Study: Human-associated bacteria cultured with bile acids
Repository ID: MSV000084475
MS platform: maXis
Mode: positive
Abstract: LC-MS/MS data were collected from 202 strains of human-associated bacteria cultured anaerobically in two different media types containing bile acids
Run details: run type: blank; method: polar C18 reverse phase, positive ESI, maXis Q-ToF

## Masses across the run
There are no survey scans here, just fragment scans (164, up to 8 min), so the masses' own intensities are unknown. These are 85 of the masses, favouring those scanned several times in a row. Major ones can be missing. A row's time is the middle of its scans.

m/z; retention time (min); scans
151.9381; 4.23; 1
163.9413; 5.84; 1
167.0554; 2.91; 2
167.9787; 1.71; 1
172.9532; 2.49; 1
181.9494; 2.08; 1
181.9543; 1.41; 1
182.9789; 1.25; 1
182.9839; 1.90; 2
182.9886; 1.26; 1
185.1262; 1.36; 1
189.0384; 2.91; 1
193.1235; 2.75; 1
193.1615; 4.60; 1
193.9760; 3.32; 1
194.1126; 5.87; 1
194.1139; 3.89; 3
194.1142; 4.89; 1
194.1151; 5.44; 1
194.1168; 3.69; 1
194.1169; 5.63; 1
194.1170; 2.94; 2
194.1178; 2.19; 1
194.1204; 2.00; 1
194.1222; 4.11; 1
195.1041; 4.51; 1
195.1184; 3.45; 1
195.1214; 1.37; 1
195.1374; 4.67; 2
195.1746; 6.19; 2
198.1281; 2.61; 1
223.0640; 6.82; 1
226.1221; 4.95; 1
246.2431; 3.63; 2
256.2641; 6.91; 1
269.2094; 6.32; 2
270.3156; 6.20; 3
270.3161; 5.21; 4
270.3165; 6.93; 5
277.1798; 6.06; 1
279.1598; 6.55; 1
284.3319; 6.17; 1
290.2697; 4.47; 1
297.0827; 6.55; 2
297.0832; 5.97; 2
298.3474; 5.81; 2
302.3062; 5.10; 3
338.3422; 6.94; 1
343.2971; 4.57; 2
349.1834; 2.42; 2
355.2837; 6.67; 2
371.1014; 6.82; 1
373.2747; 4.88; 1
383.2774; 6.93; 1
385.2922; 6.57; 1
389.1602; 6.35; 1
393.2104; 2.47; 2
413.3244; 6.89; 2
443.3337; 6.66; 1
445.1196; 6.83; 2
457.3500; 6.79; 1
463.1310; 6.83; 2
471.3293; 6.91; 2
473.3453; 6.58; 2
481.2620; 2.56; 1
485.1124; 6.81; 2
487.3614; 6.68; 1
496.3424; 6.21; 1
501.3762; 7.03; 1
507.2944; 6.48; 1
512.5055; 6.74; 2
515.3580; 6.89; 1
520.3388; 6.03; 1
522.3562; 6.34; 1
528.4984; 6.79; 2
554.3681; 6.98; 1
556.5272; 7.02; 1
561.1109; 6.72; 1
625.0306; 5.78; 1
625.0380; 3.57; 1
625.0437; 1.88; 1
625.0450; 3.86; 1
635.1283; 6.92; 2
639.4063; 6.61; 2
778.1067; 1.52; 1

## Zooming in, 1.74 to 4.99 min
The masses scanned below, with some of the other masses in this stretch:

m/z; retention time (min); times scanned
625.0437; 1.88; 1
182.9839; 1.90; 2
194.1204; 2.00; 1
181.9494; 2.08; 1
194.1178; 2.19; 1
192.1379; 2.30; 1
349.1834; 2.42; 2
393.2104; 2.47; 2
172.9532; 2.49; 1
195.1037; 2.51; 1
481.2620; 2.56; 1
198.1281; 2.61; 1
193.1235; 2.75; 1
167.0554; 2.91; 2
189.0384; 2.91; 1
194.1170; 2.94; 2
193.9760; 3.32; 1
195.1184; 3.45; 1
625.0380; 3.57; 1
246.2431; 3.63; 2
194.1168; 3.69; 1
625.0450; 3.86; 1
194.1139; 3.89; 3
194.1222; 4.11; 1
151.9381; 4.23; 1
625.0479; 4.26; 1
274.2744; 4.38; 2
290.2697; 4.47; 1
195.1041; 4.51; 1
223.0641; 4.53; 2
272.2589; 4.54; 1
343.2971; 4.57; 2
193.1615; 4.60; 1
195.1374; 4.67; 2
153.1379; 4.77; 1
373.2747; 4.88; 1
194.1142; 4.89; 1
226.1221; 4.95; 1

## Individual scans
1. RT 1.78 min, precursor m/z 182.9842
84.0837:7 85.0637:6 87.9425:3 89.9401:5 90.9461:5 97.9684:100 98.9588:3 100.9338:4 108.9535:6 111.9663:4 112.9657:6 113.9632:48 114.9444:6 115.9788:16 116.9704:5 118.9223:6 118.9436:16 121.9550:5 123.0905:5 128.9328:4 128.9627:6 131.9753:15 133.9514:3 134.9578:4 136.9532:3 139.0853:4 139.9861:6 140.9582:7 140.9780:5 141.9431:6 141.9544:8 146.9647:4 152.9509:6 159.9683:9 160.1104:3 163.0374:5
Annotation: Reads as inorganic or metal-containing ion.

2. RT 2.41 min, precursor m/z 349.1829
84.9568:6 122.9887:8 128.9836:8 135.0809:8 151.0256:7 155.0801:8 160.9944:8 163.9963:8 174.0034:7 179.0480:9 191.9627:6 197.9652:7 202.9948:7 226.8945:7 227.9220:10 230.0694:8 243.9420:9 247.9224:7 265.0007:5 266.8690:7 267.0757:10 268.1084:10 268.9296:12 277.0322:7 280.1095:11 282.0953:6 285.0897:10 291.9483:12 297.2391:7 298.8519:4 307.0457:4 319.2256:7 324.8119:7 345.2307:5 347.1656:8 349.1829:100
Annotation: Tentative composition C18H23F2N4O+. This scan alone may not settle the call.

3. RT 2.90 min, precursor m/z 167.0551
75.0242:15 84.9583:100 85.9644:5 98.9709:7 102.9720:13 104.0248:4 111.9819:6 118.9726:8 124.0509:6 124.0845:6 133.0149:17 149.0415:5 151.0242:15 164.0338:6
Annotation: Tentative composition C5H11O6+. This scan alone may not settle the call. Some main peaks are unassigned, so the spectrum may be mixed.

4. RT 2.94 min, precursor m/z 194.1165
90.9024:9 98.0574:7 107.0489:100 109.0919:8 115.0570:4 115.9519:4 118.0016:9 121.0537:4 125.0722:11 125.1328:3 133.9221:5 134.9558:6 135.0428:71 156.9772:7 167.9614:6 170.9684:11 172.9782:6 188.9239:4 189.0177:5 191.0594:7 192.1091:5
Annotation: Ion formula C11H16NO2+; adduct and structure open. This scan alone may not settle the call.
Peaks: m/z 107.0489 C7H7O+ (C4H9NO lost)

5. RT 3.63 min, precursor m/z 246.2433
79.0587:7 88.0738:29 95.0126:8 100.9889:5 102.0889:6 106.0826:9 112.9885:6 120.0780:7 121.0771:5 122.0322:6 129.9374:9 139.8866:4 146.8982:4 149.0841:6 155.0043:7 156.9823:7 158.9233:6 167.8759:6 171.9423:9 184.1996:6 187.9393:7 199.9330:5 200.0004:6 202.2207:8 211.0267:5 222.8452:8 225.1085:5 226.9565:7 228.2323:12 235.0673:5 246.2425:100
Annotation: Tentative composition C14H32NO2+.

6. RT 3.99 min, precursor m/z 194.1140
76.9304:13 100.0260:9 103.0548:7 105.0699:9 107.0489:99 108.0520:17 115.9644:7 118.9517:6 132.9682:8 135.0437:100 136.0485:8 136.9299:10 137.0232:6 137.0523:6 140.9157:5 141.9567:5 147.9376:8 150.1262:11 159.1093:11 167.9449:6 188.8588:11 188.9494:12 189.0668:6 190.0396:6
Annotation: Unassigned.

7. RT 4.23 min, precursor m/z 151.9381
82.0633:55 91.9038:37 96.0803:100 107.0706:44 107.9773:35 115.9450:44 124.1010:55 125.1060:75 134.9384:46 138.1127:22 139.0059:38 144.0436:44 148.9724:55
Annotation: No annotation.

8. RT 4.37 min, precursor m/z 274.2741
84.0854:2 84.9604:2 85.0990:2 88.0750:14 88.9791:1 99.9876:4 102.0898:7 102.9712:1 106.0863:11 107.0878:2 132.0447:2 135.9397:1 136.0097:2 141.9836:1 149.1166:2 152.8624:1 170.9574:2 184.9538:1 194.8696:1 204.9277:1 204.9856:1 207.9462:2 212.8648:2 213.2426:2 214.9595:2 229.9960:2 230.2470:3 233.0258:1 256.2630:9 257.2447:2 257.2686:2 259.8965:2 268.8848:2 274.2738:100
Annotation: Tentatively Lauryldiethanolamine, CCCCCCCCCCCCN(CCO)CCO or a related isomer (C16H35NO2, [M+H]+).

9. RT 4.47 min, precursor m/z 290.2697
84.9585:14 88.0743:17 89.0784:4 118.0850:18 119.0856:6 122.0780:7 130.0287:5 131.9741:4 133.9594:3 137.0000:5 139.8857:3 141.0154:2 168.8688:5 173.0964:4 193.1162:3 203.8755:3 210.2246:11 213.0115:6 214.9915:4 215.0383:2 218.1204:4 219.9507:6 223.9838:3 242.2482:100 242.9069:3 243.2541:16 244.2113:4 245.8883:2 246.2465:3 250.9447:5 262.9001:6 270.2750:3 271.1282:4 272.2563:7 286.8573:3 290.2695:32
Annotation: Ion formula C16H36NO3+; adduct and structure open. This scan alone may not settle the call.
Peaks: m/z 242.2482 C15H32NO+ (CH4O2 lost); m/z 290.2695 precursor

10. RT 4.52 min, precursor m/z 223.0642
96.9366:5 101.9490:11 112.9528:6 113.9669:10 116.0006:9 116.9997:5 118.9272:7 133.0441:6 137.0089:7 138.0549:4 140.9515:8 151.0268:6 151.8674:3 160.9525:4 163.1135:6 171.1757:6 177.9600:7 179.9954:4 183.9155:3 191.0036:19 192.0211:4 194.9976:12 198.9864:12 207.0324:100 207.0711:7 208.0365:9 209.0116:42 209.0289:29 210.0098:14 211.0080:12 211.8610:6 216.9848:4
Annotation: Tentative composition C9H19S3+. This scan alone may not settle the call. Some main peaks are unassigned, so the spectrum may be mixed.

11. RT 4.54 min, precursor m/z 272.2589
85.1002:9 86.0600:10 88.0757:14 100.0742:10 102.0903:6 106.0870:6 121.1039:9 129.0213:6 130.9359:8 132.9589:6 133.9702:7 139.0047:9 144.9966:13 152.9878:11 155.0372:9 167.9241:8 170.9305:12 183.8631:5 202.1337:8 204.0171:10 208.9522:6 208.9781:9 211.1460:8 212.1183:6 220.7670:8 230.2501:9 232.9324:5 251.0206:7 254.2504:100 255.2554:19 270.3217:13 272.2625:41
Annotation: Ion formula C16H34NO2+; adduct and structure open.

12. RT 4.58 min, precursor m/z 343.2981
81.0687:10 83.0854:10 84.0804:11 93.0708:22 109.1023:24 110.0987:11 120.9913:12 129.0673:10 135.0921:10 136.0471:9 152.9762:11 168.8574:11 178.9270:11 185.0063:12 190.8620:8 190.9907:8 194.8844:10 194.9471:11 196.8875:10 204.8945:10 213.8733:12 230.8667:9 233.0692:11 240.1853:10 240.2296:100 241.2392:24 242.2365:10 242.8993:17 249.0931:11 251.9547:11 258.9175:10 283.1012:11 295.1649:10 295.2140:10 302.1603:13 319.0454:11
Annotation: By mass alone: 93.0708 C7H9+, 84.0804 C5H10N+, 83.0854 C6H11+.

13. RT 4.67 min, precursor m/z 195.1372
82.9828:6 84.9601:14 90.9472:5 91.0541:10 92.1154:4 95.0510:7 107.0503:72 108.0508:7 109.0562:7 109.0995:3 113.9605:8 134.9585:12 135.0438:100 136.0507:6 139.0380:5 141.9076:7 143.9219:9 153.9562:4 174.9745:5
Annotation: Tentative composition C12H19O2+. This scan alone may not settle the call. Some main peaks are unassigned, so the spectrum may be mixed.

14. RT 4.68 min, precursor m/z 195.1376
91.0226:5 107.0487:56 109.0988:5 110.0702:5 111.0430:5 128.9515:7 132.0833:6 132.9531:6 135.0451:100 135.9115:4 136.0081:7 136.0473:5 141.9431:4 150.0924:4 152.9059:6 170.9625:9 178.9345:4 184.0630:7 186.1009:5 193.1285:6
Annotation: Tentative composition C12H19O2+. This scan alone may not settle the call. Some main peaks are unassigned, so the spectrum may be mixed.

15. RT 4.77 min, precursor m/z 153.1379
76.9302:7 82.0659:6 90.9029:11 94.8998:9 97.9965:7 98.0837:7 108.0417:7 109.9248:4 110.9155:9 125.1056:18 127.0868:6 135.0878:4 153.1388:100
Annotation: Tentative composition C9H17N2+. This scan alone may not settle the call.

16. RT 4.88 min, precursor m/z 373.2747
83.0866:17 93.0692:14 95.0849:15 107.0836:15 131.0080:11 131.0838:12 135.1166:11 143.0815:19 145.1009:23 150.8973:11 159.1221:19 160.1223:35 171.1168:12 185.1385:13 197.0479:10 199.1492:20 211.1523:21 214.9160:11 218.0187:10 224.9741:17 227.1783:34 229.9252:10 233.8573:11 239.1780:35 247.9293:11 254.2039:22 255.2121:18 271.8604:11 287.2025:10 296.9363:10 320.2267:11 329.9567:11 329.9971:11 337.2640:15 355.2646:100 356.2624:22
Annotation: Ion formula C24H37O3+; adduct and structure open.

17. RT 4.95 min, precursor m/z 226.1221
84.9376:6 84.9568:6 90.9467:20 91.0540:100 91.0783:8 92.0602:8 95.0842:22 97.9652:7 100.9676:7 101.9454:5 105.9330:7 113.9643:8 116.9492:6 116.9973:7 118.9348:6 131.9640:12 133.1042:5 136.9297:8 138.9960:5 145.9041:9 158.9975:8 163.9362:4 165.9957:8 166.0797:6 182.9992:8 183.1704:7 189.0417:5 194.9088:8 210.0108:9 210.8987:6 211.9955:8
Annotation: Ion formula C15H16NO+; adduct and structure open. This scan alone may not settle the call.
Peaks: m/z 91.0540 C7H7+

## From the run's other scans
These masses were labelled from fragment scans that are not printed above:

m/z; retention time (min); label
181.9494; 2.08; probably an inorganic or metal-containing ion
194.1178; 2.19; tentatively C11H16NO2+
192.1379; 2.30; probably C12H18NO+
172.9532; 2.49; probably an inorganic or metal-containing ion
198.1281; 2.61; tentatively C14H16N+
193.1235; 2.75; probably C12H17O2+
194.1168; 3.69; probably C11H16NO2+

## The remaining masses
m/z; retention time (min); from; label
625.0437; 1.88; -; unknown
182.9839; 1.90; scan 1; probably an inorganic or metal-containing ion
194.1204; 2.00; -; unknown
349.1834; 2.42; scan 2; tentatively C18H23F2N4O+
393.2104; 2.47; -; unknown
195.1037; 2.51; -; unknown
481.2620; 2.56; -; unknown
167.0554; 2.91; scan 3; tentatively C5H11O6+ (the spectrum may be mixed)
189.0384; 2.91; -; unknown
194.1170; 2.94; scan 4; probably C11H16NO2+
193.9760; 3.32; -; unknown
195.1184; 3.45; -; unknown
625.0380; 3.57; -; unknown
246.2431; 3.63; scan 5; tentatively C14H32NO2+
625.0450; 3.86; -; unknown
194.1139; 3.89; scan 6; unknown
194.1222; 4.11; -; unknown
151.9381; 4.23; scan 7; unknown
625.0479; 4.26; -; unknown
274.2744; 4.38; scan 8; tentatively Lauryldiethanolamine or an isomer, C16H35NO2 [M+H]+, usually a lab contaminant
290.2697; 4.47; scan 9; probably C16H36NO3+
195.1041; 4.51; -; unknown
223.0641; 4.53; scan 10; tentatively C9H19S3+ (the spectrum may be mixed)
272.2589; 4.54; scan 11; probably C16H34NO2+
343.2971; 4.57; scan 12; unknown
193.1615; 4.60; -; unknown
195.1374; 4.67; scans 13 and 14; tentatively C12H19O2+ (the spectrum may be mixed)
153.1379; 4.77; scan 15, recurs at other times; tentatively C9H17N2+ (perhaps background, or a peak's tail)
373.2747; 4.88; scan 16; probably C24H37O3+
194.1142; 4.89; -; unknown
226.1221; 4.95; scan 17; probably C15H16NO+